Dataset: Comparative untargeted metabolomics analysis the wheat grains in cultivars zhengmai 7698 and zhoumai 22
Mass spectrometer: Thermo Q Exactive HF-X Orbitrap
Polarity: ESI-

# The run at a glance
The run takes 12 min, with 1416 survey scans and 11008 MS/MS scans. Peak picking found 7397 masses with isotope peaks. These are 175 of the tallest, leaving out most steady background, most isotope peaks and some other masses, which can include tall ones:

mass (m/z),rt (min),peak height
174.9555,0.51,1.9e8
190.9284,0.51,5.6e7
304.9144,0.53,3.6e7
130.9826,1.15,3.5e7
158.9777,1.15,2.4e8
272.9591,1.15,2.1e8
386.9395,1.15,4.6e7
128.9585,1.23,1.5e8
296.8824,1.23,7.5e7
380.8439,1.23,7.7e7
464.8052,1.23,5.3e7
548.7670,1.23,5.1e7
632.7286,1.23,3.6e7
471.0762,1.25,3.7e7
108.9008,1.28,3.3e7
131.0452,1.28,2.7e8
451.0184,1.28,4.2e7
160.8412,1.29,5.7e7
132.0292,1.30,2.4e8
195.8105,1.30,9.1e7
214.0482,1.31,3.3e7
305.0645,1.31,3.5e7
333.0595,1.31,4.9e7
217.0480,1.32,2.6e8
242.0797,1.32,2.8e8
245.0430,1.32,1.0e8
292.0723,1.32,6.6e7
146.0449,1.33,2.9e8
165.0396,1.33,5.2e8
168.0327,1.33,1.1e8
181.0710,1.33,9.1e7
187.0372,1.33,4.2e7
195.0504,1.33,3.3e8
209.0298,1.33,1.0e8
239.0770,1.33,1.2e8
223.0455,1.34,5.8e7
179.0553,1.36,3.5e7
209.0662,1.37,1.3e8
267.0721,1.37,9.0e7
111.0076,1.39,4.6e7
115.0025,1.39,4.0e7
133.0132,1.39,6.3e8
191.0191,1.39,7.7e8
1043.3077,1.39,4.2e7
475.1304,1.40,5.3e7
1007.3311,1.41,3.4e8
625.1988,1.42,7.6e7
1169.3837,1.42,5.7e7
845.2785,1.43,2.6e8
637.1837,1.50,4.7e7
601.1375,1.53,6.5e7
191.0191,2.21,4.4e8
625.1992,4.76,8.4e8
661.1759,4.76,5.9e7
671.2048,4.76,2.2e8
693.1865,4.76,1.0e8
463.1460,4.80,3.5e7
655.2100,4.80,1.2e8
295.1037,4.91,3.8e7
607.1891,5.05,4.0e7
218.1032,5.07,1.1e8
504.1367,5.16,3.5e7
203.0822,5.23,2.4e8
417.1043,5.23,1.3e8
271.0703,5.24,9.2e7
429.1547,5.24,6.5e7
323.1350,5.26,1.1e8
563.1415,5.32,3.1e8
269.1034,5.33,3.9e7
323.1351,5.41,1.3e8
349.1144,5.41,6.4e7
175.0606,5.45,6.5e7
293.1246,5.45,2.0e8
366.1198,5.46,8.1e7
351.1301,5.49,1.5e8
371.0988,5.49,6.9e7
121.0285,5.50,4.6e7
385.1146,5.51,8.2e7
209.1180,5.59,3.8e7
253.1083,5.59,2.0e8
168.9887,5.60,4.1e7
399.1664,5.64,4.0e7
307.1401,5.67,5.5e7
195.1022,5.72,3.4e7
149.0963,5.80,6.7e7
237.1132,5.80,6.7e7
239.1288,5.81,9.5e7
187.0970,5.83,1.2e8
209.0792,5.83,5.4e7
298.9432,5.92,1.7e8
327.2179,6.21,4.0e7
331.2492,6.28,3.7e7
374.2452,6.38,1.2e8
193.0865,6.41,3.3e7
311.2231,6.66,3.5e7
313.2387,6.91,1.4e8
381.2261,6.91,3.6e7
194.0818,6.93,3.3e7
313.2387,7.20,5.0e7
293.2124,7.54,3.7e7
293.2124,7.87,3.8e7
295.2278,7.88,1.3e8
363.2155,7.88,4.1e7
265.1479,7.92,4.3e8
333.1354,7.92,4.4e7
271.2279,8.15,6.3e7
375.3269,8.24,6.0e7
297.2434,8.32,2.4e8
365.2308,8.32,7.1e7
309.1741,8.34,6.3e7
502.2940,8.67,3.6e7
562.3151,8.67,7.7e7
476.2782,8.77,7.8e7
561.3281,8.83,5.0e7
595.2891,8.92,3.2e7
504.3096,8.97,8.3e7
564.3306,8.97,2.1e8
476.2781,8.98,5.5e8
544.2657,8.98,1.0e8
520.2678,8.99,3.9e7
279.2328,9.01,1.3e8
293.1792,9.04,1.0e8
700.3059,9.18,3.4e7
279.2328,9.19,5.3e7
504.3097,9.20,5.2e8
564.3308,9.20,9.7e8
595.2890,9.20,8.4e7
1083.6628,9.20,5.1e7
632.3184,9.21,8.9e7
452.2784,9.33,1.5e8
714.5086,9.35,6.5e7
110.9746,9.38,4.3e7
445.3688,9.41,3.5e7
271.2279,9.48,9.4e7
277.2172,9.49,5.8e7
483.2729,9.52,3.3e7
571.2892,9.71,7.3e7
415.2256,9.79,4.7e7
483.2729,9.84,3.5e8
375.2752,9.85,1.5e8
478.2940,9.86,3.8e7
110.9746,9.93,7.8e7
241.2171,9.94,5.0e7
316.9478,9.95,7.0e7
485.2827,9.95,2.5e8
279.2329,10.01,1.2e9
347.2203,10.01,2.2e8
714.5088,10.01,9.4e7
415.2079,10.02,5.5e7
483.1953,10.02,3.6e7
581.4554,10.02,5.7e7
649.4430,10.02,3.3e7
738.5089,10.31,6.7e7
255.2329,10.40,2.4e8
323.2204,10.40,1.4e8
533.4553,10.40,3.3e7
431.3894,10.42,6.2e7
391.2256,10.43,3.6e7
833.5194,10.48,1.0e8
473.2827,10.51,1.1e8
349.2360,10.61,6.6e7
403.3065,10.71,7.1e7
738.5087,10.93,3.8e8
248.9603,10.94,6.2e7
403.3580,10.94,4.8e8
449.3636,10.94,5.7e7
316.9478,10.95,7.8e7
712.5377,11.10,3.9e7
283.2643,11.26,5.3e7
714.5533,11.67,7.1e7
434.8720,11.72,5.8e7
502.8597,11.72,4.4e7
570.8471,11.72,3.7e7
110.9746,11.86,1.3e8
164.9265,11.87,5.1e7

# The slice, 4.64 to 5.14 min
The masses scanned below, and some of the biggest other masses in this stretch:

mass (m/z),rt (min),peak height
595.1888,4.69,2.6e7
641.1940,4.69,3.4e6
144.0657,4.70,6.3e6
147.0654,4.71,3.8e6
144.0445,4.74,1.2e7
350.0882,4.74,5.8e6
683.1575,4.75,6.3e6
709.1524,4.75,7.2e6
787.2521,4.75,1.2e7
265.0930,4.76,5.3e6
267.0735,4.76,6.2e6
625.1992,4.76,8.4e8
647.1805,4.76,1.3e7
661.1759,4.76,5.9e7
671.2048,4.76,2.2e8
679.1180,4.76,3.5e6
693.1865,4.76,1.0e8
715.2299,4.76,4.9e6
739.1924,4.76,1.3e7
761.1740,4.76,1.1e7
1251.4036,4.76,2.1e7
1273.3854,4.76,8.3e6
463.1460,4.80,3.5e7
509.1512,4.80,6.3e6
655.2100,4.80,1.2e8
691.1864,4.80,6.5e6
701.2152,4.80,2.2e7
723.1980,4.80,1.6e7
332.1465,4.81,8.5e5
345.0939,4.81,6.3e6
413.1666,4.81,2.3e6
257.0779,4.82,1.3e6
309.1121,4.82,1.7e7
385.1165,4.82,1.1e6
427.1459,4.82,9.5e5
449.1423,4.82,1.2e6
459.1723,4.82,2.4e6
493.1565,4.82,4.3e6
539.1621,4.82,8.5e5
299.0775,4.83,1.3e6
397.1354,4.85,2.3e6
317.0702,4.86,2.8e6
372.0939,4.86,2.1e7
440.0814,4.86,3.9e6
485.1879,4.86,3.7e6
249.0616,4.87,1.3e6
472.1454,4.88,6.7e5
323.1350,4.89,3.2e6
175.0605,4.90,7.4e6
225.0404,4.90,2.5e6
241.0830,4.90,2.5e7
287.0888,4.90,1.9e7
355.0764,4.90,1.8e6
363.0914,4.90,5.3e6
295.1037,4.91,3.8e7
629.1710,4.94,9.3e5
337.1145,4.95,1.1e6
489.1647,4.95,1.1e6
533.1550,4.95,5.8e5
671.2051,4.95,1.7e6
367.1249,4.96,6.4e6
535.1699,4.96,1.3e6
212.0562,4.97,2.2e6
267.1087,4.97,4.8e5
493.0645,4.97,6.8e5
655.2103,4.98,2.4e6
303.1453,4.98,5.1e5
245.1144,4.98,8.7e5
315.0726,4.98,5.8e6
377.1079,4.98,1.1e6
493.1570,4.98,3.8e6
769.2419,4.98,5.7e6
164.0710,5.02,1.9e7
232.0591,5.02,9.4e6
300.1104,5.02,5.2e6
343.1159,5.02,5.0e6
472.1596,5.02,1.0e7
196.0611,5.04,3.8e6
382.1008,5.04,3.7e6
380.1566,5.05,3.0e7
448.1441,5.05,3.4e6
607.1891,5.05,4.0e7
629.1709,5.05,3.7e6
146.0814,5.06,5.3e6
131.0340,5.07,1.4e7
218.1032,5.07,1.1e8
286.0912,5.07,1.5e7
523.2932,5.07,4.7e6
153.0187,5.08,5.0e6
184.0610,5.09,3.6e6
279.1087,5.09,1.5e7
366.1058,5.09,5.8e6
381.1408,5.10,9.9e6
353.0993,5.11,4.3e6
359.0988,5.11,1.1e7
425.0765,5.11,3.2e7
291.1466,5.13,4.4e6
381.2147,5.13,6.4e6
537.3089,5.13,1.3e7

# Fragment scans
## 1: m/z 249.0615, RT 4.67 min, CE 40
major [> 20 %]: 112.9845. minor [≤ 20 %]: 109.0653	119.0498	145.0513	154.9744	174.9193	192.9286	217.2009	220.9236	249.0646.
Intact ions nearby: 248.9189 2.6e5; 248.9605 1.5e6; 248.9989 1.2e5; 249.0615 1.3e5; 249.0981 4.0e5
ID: Ion formula C9H13O8-; adduct and structure open. A better scan would help confirm this. Much of the strong signal is not assigned to this ion. The spectrum may be mixed.

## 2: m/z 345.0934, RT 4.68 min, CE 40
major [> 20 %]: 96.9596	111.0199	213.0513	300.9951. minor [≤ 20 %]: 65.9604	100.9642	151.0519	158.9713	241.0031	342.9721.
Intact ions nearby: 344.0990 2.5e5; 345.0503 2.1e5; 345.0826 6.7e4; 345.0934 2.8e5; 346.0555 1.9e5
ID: Ion formula probably C13H17N2O9-. A better scan would help confirm this.

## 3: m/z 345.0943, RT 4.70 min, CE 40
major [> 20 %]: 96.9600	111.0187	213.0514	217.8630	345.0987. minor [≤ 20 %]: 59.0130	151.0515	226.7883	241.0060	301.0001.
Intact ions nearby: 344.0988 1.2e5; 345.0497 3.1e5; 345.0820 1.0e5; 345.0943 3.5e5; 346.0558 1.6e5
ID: Ion formula probably C13H17N2O9-. A better scan would help confirm this. The spectrum may be mixed.

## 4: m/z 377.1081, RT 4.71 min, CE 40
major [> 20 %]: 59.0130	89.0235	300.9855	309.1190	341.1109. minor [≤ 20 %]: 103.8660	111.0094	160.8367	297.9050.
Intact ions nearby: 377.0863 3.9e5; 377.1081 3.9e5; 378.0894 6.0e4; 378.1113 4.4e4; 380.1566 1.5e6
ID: Ion formula C15H21O11-; adduct and structure open. A better scan would help confirm this. The spectrum may be mixed.

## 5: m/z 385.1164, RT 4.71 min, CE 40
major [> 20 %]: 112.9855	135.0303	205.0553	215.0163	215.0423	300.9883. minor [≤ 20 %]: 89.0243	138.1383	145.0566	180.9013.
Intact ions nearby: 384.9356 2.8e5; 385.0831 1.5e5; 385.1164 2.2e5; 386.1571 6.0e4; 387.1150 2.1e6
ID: Ion formula probably C14H23O12-. The selected precursor is its M+2 isotope peak. The spectrum may be mixed.

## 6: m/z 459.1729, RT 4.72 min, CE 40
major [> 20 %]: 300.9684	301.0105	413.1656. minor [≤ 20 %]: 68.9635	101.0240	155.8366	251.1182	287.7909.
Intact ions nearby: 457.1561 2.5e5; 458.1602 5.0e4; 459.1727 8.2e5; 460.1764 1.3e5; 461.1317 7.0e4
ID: Ion formula probably C17H31O14-. A better scan would help confirm this. Much of the strong signal is not assigned to this ion.

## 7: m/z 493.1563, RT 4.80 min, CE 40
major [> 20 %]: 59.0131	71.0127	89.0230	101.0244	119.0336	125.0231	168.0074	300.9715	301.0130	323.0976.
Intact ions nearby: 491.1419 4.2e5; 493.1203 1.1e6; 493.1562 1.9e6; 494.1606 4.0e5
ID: Likely formula C20H30O14 ([M-H]-, ion C20H29O14-).
Annotated peaks: 59.0131 C2H3O2- | 71.0127 C3H3O2- | 89.0230 C3H5O3- | 101.0244 C4H5O3- | 119.0336 C4H7O4- | 125.0231 C6H5O3-

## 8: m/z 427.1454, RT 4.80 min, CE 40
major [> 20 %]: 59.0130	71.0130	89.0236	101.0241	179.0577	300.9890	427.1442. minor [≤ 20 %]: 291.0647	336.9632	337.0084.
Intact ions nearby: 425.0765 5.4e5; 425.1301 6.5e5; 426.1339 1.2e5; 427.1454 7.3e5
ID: Ion formula probably C16H27O13-.

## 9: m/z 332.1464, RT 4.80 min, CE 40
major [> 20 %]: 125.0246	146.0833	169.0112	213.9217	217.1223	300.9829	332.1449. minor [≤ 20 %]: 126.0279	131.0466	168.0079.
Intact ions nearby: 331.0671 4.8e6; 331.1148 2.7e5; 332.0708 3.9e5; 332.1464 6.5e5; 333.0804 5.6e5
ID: No annotation.

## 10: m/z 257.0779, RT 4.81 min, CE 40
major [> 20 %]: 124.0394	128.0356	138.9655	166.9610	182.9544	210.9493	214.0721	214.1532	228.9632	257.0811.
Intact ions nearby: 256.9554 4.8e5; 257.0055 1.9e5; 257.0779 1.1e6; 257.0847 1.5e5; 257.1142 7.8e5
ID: Likely formula C10H14N2O6 ([M-H]-, ion C10H13N2O6-). The spectrum may be mixed.

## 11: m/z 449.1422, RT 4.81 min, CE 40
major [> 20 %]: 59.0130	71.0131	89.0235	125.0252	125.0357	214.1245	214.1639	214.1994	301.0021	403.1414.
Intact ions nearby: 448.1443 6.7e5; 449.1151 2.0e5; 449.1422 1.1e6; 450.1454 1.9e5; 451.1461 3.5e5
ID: Elutes with scan 6, and together they fit one molecule, C16H30O12, as [M+HCOO]- there and [M+Cl]- here. The ion is then C16H30ClO12-.

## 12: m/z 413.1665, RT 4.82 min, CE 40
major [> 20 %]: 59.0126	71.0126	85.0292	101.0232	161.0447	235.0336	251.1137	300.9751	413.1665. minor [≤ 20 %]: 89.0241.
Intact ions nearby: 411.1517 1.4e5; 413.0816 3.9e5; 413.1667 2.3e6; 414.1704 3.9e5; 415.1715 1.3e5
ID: Appears at about the same time as scan 6, and together they fit one molecule, C16H30O12, as [M+HCOO]- there and [M-H]- here. From this scan alone: Not annotated.

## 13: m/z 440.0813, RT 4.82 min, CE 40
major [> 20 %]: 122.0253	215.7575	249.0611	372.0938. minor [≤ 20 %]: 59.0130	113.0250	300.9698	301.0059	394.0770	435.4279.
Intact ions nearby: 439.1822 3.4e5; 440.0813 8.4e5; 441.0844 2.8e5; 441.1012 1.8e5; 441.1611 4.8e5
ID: Ion formula C16H19NNaO12-; adduct and structure open. This ion alone may not settle the call.

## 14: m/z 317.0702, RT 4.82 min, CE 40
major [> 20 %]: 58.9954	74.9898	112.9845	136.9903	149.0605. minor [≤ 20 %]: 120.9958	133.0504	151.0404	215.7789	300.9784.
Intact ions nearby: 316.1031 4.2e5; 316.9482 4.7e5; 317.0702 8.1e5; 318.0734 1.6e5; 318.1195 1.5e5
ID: Ion formula probably C13H15O9-. The selected precursor is its M+2 isotope peak. The spectrum may be mixed.

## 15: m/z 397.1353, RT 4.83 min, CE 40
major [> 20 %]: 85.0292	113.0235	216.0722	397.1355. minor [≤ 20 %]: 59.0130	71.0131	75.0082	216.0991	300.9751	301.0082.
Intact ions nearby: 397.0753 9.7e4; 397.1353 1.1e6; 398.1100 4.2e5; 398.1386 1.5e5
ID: No annotation.

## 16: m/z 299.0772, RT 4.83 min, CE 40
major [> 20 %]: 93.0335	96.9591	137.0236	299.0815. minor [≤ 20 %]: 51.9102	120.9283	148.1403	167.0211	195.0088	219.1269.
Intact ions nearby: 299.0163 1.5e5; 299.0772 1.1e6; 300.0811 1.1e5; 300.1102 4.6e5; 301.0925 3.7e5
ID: Likely formula C13H16O8 ([M-H]-, ion C13H15O8-). Likely class: Organooxygen compounds. A better scan would help confirm this.
Annotated peaks: 93.0335 C6H5O- | 137.0236 C7H5O3- loss of C6H10O5
Structure candidates for C13H16O8 [M-H]-, most likely first: Benzoic acid + 1O, O-Hex, O=C(O)c1ccc(OC2OC(CO)C(O)C(O)C2O)cc1 (0.14) | not listed (0.86)

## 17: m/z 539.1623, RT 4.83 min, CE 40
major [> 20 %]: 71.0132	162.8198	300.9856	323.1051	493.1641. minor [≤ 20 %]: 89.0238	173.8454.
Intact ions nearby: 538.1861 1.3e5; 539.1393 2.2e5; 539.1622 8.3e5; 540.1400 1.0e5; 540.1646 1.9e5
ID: Comes out with scan 7, and the two masses fit one molecule, C20H30O14, as [M-H]- there and [M+HCOO]- here. Without that clue: Ranked ion formulas (unconfirmed): C29H26F3N2O3S- 0.54. Under C29H26F3N2O3S-: fragments: 89.0238 C3H5O3-, 71.0132 C3H3O2-.

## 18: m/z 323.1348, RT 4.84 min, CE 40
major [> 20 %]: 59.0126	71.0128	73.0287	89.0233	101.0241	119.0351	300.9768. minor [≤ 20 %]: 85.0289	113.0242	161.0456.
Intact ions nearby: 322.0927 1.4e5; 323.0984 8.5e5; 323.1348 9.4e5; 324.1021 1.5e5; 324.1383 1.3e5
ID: Ion formula C13H23O9-; adduct and structure open.
Annotated peaks: 59.0126 C2H3O2- | 71.0128 C3H3O2- | 73.0287 C3H5O2- | 85.0289 C4H5O2- | 89.0233 C3H5O3- | 101.0241 C4H5O3- | 113.0242 C5H5O3-

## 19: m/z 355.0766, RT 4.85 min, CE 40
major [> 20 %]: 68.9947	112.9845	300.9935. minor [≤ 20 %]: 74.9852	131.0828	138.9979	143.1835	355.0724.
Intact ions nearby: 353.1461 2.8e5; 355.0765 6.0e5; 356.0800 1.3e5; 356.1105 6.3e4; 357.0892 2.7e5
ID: Ion formula C12H14F3N2O7-; adduct and structure open. Likely class: Pyrimidine nucleosides. This ion alone may not settle the call.
Annotated peaks: 68.9947 CF3- | 112.9845 C2F3O2- | 355.0724 C12H14F3N2O7- precursor

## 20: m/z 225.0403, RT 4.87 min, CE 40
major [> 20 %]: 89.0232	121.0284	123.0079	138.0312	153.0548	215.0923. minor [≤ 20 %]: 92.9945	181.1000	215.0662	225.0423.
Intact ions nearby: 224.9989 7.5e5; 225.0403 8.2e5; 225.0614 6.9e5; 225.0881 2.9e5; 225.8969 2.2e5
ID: Ion formula C10H9O6-; adduct and structure open.
Annotated peaks: 89.0232 C3H5O3- loss of C7H4O3 | 121.0284 C7H5O2- loss of C3H4O4 | 138.0312 C7H6O3-• | 153.0548 C8H9O3- loss of C2O3

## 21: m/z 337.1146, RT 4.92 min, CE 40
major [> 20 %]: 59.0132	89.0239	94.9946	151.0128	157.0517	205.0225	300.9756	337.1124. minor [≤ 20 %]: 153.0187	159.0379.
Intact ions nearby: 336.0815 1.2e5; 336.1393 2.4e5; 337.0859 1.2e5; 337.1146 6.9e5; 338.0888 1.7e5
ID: Ion formula probably C13H21O10-. A better scan would help confirm this. Much of the strong signal is not assigned to this ion.

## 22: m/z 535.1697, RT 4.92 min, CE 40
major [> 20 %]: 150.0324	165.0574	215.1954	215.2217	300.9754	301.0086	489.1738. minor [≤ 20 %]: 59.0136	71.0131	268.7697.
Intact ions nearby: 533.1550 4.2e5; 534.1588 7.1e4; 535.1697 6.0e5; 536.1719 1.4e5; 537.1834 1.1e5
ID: Ion formula probably C22H31O15-. A better scan would help confirm this. Much of the strong signal is not assigned to this ion.

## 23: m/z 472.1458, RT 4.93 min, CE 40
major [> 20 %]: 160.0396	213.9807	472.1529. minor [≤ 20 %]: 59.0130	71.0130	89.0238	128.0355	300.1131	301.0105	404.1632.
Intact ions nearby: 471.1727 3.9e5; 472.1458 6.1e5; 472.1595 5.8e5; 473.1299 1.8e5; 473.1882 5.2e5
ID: No annotation.

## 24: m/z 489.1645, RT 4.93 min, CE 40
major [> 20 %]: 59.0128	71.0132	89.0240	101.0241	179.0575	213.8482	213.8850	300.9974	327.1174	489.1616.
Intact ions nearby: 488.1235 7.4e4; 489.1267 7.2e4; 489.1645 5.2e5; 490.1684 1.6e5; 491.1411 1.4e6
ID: No confident match or formula.

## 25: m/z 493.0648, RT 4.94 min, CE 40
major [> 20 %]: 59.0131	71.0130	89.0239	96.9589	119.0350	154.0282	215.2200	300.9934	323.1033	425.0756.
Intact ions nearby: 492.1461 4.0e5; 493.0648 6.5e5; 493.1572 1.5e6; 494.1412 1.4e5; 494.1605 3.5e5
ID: No annotation. The spectrum may be mixed.

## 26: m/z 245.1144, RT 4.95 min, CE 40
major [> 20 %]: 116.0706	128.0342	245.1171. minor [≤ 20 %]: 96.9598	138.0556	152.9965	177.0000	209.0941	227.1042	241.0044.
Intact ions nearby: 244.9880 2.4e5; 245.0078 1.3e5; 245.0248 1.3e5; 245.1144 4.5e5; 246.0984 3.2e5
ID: Ion formula C10H17N2O5-; adduct and structure open. Likely class: Carboxylic acids and derivatives.
Annotated peaks: 116.0706 C5H10NO2- loss of C5H7NO3 | 128.0342 C5H6NO3- loss of C5H11NO2 | 138.0556 C7H8NO2- loss of C3H9NO3

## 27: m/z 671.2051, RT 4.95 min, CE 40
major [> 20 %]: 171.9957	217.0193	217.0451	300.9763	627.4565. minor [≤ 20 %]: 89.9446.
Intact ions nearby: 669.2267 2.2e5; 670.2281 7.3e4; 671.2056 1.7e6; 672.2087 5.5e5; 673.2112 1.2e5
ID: Ion formula C26H39O20-; adduct and structure open. This ion alone may not settle the call. Much of the strong signal is not assigned to this ion.

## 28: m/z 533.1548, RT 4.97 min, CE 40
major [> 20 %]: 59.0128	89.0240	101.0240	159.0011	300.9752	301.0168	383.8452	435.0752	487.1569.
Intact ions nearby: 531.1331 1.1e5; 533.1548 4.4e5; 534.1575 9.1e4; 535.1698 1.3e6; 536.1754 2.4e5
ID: No annotation.

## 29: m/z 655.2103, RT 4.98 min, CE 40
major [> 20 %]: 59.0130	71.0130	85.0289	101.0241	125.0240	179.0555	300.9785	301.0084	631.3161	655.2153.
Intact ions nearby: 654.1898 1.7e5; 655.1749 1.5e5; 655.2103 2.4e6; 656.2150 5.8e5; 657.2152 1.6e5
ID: Ion formula probably C26H39O19-. A better scan would help confirm this.
Annotated peaks: 59.0130 C2H3O2- | 71.0130 C3H3O2- | 85.0289 C4H5O2- | 101.0241 C4H5O3- | 125.0240 C6H5O3- | 179.0555 C6H11O6-

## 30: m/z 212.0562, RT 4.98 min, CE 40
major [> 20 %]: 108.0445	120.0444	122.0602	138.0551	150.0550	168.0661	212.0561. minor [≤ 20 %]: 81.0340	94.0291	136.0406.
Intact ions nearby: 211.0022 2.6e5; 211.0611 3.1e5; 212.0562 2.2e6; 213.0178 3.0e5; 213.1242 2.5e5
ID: Ion formula C9H10NO5-; adduct and structure open.
Annotated peaks: 81.0340 C5H5O- loss of C4H5NO4 | 94.0291 C5H4NO- loss of C4H6O4 | 108.0445 C6H6NO- loss of C3H4O4 | 120.0444 C7H6NO- loss of C2H4O4 | 122.0602 C7H8NO- loss of C2H2O4 | 138.0551 C7H8NO2- loss of C2H2O3 | 150.0550 C8H8NO2- loss of CH2O3 | 168.0661 C8H10NO3- loss of CO2 | 212.0561 C9H10NO5- precursor

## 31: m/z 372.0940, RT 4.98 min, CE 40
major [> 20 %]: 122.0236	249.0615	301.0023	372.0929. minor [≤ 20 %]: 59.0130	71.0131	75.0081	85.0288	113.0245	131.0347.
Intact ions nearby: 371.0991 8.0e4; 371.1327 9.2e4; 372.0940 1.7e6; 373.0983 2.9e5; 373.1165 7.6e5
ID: Ion formula C15H18NO10-; adduct and structure open. Likely class: Organooxygen compounds.
Annotated peaks: 59.0130 C2H3O2- | 71.0131 C3H3O2- | 75.0081 C2H3O3- | 85.0288 C4H5O2- | 113.0245 C5H5O3- | 122.0236 C6H4NO2- | 131.0347 C5H7O4- | 249.0615 C12H11NO5-• | 372.0929 C15H18NO10- precursor

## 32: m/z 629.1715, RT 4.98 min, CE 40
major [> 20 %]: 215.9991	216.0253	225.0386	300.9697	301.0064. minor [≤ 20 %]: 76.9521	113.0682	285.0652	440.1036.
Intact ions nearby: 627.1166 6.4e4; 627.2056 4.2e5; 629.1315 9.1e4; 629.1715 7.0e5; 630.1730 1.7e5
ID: Ion formula probably C25H34NaO17-. This ion alone may not settle the call. Much of the strong signal is not assigned to this ion.

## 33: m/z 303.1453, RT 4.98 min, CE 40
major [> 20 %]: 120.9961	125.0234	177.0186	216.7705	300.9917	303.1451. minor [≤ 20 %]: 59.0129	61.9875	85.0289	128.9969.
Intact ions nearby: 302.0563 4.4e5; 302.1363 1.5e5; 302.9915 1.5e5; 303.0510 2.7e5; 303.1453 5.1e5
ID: Unknown. The spectrum may be mixed.

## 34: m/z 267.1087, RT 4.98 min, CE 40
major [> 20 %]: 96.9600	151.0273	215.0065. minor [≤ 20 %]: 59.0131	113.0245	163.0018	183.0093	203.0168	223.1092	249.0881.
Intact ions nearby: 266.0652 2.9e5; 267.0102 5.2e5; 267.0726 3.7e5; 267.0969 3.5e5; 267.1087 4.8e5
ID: No annotation. The spectrum may be mixed.

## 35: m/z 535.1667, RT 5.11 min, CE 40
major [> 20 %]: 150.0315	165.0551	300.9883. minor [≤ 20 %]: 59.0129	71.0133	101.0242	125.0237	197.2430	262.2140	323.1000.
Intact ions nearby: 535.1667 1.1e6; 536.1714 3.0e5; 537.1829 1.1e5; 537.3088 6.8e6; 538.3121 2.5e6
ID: Ion formula C22H31O15-; adduct and structure open. Likely class: Organooxygen compounds.
Annotated peaks: 59.0129 C2H3O2- | 71.0133 C3H3O2- | 101.0242 C4H5O3- | 125.0237 C6H5O3- | 150.0315 C8H6O3-• | 165.0551 C9H9O3-

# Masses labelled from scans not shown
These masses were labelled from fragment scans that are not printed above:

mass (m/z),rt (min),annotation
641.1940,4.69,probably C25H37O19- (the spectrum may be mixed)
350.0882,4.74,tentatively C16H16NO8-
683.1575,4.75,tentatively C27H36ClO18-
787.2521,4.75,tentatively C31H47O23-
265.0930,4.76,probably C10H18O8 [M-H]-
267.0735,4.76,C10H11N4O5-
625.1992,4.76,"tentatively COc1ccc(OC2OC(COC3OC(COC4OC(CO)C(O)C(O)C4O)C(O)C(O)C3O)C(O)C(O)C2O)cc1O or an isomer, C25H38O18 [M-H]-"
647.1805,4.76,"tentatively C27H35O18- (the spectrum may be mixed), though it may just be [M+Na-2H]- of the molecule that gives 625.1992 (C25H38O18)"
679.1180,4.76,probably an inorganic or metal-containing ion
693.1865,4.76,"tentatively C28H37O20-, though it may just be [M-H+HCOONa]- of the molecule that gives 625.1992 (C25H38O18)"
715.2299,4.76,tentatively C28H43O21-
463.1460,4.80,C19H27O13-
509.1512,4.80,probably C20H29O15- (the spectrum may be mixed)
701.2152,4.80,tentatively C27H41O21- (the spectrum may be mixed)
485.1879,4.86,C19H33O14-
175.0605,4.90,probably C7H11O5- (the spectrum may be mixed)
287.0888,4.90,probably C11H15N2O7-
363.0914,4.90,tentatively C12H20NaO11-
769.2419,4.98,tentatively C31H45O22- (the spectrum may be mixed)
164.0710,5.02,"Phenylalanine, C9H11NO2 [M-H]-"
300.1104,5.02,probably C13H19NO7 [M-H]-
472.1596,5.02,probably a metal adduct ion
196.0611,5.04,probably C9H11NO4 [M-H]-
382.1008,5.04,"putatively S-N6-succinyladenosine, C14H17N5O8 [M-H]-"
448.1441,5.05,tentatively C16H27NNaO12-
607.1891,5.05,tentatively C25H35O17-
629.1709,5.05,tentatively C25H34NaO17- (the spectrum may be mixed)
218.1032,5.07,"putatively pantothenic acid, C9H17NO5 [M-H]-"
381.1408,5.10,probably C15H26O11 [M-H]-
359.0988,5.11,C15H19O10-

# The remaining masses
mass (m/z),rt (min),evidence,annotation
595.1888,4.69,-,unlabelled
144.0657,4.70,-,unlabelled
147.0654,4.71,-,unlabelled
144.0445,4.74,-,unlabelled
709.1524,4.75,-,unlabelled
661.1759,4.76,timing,probably [M+Cl]- of the molecule that gives 625.1992 (C25H38O18)
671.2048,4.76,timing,probably [M+HCOO]- of the molecule that gives 625.1992 (C25H38O18)
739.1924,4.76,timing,probably [M+CF3COO]- of the molecule that gives 625.1992 (C25H38O18)
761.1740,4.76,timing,probably [M+CF3COO]- of the molecule that gives 683.1575 (tentatively C27H36O18)
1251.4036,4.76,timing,probably [2M-H]- of the molecule that gives 625.1992 (C25H38O18)
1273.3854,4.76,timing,probably [2M+Na-2H]- of the molecule that gives 625.1992 (C25H38O18)
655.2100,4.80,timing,probably [M-H]- of the molecule that gives 701.2152 (tentatively C26H40O19)
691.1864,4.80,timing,probably [M+Cl]- of the molecule that gives 701.2152 (tentatively C26H40O19)
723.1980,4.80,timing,probably [M-H+HCOONa]- of the molecule that gives 701.2152 (tentatively C26H40O19)
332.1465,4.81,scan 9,unlabelled
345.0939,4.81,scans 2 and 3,tentatively C13H17N2O9-
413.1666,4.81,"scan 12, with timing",probably [M-H]- of the molecule that gives 459.1723 (tentatively C16H30O12)
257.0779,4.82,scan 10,probably C10H14N2O6 [M-H]- (the spectrum may be mixed)
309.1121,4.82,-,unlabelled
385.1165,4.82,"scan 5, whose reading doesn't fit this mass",unlabelled
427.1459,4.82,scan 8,tentatively C16H27O13-
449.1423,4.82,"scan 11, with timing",probably [M+Cl]- of the molecule that gives 459.1723 (tentatively C16H30O12)
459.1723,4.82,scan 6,"tentatively C17H31O14- (the spectrum may be mixed), which with 413.1666 and 449.1423 fits [M+HCOO]- of C16H30O12"
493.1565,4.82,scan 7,probably C20H30O14 [M-H]-
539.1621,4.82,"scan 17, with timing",probably [M+HCOO]- of the molecule that gives 493.1565 (C20H30O14)
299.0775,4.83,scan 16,probably C13H16O8 [M-H]-
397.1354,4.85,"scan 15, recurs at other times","unlabelled (perhaps background, or a peak's tail)"
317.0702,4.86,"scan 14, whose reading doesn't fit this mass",unlabelled
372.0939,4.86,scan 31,C15H18NO10-
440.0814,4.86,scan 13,probably C16H19NNaO12-
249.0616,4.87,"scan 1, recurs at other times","probably C9H13O8- (the spectrum may be mixed) (perhaps background, or a peak's tail)"
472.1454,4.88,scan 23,unlabelled
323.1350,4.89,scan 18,C13H23O9-
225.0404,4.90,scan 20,C10H9O6-
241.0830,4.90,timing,probably [M-H]- of the molecule that gives 287.0888 (C10H14N2O5)
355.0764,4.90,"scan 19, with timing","probably C12H14F3N2O7-, though it may just be [M+HCOO+HCOONa]- of the molecule that gives 287.0888 (C10H14N2O5)"
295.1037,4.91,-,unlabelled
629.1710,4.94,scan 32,tentatively C25H34NaO17- (the spectrum may be mixed)
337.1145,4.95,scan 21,tentatively C13H21O10- (the spectrum may be mixed)
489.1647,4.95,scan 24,unlabelled
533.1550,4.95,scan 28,unlabelled
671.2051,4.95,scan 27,probably C26H39O20- (the spectrum may be mixed)
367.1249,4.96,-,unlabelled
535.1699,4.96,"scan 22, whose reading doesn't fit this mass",unlabelled
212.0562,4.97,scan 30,C9H10NO5-
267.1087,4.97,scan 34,unlabelled
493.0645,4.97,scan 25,unlabelled
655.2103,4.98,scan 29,tentatively C26H39O19-
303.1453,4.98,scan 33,unlabelled
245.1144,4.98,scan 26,C10H17N2O5-
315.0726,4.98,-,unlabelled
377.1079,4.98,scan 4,probably C15H21O11- (the spectrum may be mixed)
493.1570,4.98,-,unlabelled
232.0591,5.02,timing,probably [M-H+HCOONa]- of the molecule that gives 164.0710 (Phenylalanine)
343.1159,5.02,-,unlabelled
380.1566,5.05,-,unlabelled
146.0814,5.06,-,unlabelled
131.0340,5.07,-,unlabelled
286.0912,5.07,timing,probably [M-H+HCOONa]- of the molecule that gives 218.1032 (putatively pantothenic acid)
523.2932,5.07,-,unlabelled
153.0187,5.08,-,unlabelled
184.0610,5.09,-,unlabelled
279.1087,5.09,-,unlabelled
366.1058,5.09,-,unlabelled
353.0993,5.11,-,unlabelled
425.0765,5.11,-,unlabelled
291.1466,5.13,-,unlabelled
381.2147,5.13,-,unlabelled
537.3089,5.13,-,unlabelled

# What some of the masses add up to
- At 4.75 min, 2 masses probably come from one molecule, C27H36O18: 683.1575 [M+Cl]- and 761.1740 [M+CF3COO]-.
- At 4.76 min, 6 masses probably come from one molecule, tentatively COc1ccc(OC2OC(COC3OC(COC4OC(CO)C(O)C(O)C4O)C(O)C(O)C3O)C(O)C(O)C2O)cc1O or an isomer (C25H38O18): 625.1992 [M-H]-, 671.2048 [M+HCOO]-, 661.1759 [M+Cl]-, 739.1924 [M+CF3COO]-, 1251.4036 [2M-H]- and 1273.3854 [2M+Na-2H]-.
- At 4.80 min, 4 masses probably come from one molecule, C26H40O19: 701.2152 [M+HCOO]-, 655.2100 [M-H]-, 691.1864 [M+Cl]- and 723.1980 [M-H+HCOONa]-.
- At 4.82 min, 2 masses probably come from one molecule, C20H30O14: 493.1565 [M-H]- and 539.1621 [M+HCOO]-.
- At 4.82 min, 3 masses probably come from one molecule, C16H30O12: 459.1723 [M+HCOO]-, 413.1666 [M-H]- and 449.1423 [M+Cl]-.
- At 4.90 min, 2 masses probably come from one molecule, C10H14N2O5: 287.0888 [M+HCOO]- and 241.0830 [M-H]-.
- At 5.02 min, 2 masses probably come from one molecule, Phenylalanine (C9H11NO2): 164.0710 [M-H]- and 232.0591 [M-H+HCOONa]-.
- At 5.07 min, 2 masses probably come from one molecule, putatively pantothenic acid (C9H17NO5): 218.1032 [M-H]- and 286.0912 [M-H+HCOONa]-.